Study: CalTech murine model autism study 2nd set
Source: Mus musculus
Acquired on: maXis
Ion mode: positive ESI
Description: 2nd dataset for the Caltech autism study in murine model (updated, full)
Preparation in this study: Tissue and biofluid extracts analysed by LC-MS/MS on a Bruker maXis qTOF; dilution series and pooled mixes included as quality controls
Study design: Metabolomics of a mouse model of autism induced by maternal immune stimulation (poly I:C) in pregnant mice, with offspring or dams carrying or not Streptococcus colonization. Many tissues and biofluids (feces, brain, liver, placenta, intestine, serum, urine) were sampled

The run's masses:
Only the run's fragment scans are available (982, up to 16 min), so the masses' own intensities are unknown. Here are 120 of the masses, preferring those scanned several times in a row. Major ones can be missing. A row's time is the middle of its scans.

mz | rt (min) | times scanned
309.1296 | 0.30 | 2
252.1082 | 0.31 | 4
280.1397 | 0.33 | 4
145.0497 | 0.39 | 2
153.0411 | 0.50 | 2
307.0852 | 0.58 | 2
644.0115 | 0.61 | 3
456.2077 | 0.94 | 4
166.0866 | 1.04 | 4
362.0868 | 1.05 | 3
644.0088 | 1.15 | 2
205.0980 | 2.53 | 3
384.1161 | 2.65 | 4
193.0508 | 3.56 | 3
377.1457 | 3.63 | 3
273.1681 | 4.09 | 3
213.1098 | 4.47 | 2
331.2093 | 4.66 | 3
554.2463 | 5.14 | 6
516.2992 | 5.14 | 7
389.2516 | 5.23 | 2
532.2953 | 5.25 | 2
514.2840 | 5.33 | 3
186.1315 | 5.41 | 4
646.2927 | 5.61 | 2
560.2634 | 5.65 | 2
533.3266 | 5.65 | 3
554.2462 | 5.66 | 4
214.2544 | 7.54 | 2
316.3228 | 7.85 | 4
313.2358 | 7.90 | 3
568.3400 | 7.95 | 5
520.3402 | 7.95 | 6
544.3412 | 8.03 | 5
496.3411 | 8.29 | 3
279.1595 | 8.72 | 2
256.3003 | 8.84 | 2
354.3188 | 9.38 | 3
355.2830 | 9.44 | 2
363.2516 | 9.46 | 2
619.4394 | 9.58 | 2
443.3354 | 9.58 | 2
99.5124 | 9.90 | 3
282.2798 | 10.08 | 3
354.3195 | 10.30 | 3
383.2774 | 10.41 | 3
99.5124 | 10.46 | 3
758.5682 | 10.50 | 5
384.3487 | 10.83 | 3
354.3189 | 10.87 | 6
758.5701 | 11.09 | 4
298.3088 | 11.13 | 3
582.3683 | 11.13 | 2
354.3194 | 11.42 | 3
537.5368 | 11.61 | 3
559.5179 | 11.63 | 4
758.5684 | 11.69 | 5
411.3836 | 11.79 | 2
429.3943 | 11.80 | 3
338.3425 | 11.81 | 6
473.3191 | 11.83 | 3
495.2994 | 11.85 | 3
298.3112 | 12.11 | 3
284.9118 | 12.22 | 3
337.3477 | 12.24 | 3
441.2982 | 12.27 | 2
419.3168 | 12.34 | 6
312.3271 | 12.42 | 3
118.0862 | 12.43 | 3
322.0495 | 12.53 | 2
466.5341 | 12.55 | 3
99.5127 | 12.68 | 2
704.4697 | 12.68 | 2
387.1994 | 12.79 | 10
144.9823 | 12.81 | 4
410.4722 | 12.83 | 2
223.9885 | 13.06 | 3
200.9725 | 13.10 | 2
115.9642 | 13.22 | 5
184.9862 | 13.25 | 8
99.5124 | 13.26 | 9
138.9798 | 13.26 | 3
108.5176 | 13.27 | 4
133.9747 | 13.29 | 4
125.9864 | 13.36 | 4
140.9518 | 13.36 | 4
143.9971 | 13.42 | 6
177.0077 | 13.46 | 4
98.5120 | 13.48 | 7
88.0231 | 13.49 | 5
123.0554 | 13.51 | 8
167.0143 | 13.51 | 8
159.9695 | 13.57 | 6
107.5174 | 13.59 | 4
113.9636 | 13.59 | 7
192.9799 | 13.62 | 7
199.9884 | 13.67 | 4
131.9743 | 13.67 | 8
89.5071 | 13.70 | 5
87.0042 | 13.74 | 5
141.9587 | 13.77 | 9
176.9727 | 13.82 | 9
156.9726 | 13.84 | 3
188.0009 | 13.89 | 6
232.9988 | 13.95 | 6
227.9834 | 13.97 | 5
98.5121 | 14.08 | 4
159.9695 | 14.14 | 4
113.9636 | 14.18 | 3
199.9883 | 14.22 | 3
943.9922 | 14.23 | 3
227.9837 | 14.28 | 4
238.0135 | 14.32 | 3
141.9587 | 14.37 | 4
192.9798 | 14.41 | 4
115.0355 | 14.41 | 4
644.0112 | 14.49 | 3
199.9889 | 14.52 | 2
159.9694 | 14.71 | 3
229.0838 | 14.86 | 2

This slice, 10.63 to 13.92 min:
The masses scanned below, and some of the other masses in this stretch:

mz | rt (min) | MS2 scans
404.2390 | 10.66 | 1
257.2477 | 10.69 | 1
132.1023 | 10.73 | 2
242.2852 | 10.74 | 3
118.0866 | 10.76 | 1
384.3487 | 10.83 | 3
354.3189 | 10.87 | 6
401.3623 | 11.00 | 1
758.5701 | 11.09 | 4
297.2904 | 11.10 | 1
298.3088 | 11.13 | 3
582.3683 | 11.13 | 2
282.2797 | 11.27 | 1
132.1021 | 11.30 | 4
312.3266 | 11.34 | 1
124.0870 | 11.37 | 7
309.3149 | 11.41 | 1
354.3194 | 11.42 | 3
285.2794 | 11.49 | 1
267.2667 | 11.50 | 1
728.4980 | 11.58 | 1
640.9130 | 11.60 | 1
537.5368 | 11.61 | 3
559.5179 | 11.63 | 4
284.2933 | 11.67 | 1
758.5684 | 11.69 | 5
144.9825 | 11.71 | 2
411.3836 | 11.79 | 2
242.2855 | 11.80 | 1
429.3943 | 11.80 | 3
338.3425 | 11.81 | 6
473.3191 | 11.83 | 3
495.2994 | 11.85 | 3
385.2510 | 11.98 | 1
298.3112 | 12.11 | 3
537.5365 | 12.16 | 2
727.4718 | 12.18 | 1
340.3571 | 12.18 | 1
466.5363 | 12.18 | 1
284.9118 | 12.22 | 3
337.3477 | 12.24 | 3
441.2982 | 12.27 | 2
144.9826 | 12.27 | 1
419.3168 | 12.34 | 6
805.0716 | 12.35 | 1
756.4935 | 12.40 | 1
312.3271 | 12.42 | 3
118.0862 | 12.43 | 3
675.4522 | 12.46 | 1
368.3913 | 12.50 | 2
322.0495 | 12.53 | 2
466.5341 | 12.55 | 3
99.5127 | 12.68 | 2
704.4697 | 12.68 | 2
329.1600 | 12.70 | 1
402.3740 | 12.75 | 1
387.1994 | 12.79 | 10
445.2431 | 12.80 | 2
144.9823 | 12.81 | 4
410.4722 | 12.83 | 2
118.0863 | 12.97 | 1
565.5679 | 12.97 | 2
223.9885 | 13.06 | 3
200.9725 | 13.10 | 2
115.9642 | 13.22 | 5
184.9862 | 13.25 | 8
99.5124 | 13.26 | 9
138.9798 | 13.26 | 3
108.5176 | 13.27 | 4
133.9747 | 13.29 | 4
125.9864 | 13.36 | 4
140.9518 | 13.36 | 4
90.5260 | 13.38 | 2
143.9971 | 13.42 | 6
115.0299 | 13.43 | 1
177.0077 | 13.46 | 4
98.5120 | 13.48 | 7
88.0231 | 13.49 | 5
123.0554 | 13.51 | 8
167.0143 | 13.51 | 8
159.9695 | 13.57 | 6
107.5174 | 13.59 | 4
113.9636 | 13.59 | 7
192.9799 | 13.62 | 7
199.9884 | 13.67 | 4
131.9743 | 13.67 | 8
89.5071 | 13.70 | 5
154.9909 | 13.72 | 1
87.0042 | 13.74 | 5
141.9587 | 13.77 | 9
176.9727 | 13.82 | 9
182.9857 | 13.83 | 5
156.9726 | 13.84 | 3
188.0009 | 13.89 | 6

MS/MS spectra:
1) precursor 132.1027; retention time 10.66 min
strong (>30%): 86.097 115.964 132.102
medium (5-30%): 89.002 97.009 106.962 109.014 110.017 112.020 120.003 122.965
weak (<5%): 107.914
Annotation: Likely formula C6H13NO2 ([M+H]+, ion C6H14NO2+).

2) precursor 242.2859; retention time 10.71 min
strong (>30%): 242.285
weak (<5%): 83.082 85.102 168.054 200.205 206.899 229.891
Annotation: The ion is C16H36N+. A better scan would help confirm this.

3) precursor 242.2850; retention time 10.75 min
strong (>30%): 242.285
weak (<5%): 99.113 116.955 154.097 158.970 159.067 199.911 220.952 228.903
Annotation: Ion formula probably C16H36N+.

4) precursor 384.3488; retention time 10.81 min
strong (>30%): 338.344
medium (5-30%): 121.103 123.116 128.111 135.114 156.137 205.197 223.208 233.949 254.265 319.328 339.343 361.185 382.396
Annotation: The ion is C23H46NO3+. Some main peaks are unassigned, so the spectrum may be mixed.

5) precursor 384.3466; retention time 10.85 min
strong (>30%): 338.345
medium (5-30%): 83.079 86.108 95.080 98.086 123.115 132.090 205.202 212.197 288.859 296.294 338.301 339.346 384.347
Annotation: The ion is C23H46NO3+.

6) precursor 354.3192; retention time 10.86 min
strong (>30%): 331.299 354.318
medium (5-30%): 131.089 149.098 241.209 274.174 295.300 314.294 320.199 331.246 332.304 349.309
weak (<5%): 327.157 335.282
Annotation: Unassigned.

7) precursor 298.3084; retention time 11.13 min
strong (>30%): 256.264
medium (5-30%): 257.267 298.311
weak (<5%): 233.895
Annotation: Likely formula C19H39NO ([M+H]+, ion C19H40NO+). (p = 0.88).
Fragment ions:
256.264 = C16H34NO+ (C3H6 lost)
298.311 = precursor

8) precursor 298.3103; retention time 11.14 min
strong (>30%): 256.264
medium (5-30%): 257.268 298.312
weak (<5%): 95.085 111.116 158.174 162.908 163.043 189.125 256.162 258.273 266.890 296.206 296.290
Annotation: Likely formula C19H39NO ([M+H]+, ion C19H40NO+). A better scan would help confirm this. (p = 0.85).
Fragment ions:
256.264 = C16H34NO+ (C3H6 lost)
298.312 = precursor

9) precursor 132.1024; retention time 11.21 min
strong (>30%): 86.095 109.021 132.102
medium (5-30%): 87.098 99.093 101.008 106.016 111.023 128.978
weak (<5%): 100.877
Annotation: The ion is C6H14NO2+.

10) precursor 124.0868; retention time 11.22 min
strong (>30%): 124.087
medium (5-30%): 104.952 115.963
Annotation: Ion formula probably C6H10N3+. A better scan would help confirm this.

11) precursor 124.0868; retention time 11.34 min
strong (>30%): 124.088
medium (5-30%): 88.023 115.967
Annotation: Ion formula probably C6H10N3+. A better scan would help confirm this.

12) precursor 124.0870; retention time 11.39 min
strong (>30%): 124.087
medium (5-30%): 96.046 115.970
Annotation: Ion formula probably C6H10N3+. A better scan would help confirm this.

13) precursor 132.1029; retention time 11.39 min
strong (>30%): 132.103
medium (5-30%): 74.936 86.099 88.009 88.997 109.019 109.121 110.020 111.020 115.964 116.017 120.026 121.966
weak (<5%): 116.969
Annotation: Ion formula probably C6H14NO2+. A better scan would help confirm this.

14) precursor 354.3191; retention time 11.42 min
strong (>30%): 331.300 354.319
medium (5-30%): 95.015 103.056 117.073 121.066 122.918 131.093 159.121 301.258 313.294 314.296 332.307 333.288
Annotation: No annotation.

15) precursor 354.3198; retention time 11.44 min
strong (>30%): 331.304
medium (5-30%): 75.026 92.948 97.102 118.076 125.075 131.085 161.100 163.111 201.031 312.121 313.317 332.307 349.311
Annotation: No annotation.

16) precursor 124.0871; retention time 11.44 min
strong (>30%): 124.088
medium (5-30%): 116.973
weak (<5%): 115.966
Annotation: Ion formula probably C6H10N3+. A better scan would help confirm this.

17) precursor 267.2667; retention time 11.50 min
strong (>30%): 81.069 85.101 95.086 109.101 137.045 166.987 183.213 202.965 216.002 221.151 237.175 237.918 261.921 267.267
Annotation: Ion formula probably C18H35O+. A better scan would help confirm this. Some main peaks are unassigned, so the spectrum may be mixed.

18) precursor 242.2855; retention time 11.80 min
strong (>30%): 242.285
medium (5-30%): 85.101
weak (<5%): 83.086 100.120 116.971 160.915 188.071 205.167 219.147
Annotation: The ion is C16H36N+. (p = 0.99).
Fragment ions:
83.086 = C6H11+
85.101 = C6H13+
242.285 = precursor

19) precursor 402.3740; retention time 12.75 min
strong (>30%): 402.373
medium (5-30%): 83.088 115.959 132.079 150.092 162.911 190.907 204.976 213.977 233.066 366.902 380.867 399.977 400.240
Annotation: Ion formula probably C27H48NO+.

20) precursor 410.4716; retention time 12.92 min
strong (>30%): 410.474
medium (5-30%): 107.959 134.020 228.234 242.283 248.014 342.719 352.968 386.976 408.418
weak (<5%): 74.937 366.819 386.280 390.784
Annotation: Ion formula probably C28H60N+.

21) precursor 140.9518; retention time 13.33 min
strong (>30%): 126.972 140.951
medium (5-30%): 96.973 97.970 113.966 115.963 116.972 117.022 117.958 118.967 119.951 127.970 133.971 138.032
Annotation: Reads as inorganic or metal-containing ion. (p = 0.80)

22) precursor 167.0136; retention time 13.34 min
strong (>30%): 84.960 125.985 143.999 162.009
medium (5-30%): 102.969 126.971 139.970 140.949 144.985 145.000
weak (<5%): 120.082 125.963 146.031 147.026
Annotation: Reads as inorganic or metal-containing ion. (p = 0.80)

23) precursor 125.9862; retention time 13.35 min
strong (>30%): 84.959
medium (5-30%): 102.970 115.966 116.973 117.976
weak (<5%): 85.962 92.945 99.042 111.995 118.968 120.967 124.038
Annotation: Reads as inorganic or metal-containing ion. (p = 0.80)

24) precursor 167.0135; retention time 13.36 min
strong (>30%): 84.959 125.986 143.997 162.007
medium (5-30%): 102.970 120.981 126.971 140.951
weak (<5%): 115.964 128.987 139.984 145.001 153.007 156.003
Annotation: Reads as inorganic or metal-containing ion. (p = 0.80)

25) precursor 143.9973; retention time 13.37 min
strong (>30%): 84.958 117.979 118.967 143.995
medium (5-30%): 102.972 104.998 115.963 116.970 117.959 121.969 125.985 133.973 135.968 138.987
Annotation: Reads as inorganic or metal-containing ion. (p = 0.80)

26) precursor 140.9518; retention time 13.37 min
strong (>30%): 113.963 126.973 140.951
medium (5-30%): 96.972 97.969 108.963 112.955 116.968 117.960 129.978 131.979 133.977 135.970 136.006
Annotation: Reads as inorganic or metal-containing ion. A better scan would help confirm this. (p = 0.75)

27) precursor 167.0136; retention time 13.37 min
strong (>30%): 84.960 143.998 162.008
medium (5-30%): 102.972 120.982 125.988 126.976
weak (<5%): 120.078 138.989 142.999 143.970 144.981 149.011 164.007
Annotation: Reads as inorganic or metal-containing ion. (p = 0.80)

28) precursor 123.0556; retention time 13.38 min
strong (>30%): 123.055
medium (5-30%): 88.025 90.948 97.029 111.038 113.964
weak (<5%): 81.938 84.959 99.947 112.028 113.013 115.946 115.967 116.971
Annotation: Ion formula probably C6H7N2O+.

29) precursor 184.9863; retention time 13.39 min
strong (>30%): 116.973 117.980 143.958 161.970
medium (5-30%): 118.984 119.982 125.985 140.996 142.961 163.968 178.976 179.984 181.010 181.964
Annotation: Reads as inorganic or metal-containing ion. (p = 0.80)

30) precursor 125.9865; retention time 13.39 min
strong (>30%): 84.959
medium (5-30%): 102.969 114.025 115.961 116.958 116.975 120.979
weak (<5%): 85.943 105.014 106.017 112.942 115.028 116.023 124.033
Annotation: Likely calcium adduct ion: CaC3H4NO2+. (p = 0.65)

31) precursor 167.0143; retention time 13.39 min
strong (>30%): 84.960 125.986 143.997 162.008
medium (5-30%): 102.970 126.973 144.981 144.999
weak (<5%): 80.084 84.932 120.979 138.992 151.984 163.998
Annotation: Likely manganese adduct ion: MnC6H10NO+. (p = 0.63)

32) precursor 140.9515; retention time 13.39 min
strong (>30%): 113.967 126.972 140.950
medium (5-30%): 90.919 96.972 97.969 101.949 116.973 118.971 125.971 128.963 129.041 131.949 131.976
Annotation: Reads as inorganic or metal-containing ion. A better scan would help confirm this. (p = 0.78)

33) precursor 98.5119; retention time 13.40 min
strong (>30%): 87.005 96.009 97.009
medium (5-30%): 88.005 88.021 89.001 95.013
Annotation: Unassigned.

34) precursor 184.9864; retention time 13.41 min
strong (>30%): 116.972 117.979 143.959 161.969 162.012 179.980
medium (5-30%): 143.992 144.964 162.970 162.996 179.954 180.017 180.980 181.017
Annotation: Reads as inorganic or metal-containing ion. A better scan would help confirm this. (p = 0.78)

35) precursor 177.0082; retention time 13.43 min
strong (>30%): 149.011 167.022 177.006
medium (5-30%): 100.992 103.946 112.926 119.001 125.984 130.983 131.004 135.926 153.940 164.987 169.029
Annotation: Reads as metal adduct ion. A better scan would help confirm this. (p = 0.95)

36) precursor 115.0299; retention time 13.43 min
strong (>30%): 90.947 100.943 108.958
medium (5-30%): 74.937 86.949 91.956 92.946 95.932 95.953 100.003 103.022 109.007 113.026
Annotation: Reads as inorganic or metal-containing ion. (p = 0.80)

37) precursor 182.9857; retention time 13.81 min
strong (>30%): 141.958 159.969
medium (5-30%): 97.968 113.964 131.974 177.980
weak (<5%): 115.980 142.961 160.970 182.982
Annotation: Reads as inorganic or metal-containing ion. (p = 0.80)

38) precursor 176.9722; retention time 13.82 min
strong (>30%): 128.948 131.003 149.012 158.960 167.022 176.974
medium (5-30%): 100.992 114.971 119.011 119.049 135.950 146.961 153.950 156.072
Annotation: Ion formula probably CH7O6P2+. Some main peaks are unassigned, so the spectrum may be mixed.

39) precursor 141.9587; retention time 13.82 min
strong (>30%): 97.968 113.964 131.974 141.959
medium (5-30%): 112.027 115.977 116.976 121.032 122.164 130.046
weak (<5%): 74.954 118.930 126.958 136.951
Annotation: Reads as inorganic or metal-containing ion. (p = 0.80)

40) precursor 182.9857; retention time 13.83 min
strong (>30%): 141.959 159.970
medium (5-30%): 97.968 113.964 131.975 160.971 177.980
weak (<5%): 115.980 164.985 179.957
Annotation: Reads as inorganic or metal-containing ion. (p = 0.80)

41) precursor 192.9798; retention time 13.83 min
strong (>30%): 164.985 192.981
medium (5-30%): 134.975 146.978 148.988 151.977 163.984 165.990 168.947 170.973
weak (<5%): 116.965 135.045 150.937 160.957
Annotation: Reads as inorganic or metal-containing ion. (p = 0.80)

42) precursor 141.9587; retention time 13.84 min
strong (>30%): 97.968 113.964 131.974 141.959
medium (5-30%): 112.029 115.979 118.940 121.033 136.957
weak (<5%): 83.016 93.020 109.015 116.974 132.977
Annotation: Reads as inorganic or metal-containing ion. (p = 0.80)

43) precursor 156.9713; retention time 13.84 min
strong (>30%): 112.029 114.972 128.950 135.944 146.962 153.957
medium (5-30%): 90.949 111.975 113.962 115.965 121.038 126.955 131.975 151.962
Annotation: Reads as inorganic or metal-containing ion. (p = 0.80)

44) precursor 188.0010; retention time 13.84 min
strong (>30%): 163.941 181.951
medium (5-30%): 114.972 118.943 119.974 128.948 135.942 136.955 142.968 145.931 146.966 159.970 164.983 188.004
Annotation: Reads as inorganic or metal-containing ion. (p = 0.80)

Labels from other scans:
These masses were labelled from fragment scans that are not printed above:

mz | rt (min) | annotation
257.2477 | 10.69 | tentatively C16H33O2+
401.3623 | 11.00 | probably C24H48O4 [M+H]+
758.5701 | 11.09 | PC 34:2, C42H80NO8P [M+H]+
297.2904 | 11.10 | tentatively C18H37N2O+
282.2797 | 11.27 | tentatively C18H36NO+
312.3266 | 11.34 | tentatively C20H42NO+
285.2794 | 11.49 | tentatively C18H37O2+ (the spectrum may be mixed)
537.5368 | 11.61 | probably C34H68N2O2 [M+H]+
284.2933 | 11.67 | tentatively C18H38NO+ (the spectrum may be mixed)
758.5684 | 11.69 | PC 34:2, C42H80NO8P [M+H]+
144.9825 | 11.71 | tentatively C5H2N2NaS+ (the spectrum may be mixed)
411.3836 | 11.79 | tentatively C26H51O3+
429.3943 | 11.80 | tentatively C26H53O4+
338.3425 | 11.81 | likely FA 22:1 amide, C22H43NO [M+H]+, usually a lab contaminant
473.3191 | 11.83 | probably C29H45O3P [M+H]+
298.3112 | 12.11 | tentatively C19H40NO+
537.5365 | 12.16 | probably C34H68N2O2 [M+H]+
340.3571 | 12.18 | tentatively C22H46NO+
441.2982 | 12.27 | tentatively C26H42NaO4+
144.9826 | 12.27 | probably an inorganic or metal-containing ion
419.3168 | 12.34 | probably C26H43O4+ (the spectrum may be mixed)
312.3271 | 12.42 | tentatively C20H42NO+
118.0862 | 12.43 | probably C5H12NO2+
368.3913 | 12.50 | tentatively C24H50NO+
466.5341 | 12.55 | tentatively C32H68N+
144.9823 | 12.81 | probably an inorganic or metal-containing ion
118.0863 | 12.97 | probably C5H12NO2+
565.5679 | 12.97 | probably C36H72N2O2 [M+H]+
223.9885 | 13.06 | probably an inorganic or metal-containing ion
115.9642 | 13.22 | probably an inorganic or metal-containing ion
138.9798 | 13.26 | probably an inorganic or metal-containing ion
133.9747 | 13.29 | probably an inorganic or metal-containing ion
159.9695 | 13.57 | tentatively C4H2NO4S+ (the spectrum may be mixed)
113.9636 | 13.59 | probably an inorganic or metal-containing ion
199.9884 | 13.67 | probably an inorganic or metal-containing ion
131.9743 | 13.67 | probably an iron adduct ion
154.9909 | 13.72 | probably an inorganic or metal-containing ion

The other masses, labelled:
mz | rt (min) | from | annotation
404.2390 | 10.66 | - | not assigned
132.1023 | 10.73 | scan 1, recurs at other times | probably C6H13NO2 [M+H]+ (perhaps background, or a peak's tail)
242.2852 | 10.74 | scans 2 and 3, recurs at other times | probably C16H36N+ (perhaps background, or a peak's tail)
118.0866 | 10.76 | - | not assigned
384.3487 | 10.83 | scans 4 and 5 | probably C23H46NO3+ (the spectrum may be mixed)
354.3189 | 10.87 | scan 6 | not assigned
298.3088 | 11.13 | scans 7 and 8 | probably C19H39NO [M+H]+
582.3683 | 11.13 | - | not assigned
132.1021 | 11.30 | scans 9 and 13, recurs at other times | probably C6H14NO2+ (perhaps background, or a peak's tail)
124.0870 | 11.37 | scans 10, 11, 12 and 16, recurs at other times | tentatively C6H10N3+ (perhaps background, or a peak's tail)
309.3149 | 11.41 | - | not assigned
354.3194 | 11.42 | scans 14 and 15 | not assigned
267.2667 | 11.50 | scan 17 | tentatively C18H35O+ (the spectrum may be mixed)
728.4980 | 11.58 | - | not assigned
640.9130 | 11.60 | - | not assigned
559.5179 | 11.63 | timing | probably [M+Na]+ of the molecule that gives 537.5368 (C34H68N2O2)
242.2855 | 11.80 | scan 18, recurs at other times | C16H36N+ (perhaps background, or a peak's tail)
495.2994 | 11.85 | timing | probably [M+Na]+ of the molecule that gives 473.3191 (C29H45O3P)
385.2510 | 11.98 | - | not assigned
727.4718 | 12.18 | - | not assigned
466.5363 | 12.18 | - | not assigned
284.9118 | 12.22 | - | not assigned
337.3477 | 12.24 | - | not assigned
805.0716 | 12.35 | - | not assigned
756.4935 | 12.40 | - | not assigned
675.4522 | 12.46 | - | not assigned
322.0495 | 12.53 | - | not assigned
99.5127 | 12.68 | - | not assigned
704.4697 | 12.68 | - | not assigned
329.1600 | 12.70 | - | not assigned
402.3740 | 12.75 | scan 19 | tentatively C27H48NO+
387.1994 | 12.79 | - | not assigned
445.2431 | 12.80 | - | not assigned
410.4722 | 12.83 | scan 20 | tentatively C28H60N+
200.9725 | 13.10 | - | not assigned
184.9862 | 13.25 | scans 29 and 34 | probably an inorganic or metal-containing ion
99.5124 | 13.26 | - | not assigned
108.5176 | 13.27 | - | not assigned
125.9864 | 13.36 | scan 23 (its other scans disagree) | probably an inorganic or metal-containing ion
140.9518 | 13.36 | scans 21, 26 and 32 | probably an inorganic or metal-containing ion
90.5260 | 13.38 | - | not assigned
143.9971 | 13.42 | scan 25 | probably an inorganic or metal-containing ion
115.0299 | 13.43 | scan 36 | probably an inorganic or metal-containing ion
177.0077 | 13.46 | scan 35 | probably a metal adduct ion
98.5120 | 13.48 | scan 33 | not assigned
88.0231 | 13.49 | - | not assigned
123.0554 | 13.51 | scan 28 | tentatively C6H7N2O+
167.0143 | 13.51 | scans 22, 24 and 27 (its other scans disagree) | probably an inorganic or metal-containing ion
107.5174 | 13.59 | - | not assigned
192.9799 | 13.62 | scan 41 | probably an inorganic or metal-containing ion
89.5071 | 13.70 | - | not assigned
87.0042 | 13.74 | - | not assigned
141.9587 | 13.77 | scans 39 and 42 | probably an inorganic or metal-containing ion
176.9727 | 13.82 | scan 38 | tentatively CH7O6P2+ (the spectrum may be mixed)
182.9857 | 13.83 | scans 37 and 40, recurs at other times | probably an inorganic or metal-containing ion (perhaps background, or a peak's tail)
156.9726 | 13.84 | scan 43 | probably an inorganic or metal-containing ion
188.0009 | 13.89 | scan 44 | probably an inorganic or metal-containing ion

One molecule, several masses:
- At 11.61 min, 2 masses probably come from one molecule, C34H68N2O2: 537.5368 [M+H]+ and 559.5179 [M+Na]+.
- At 11.83 min, 2 masses probably come from one molecule, C29H45O3P: 473.3191 [M+H]+ and 495.2994 [M+Na]+.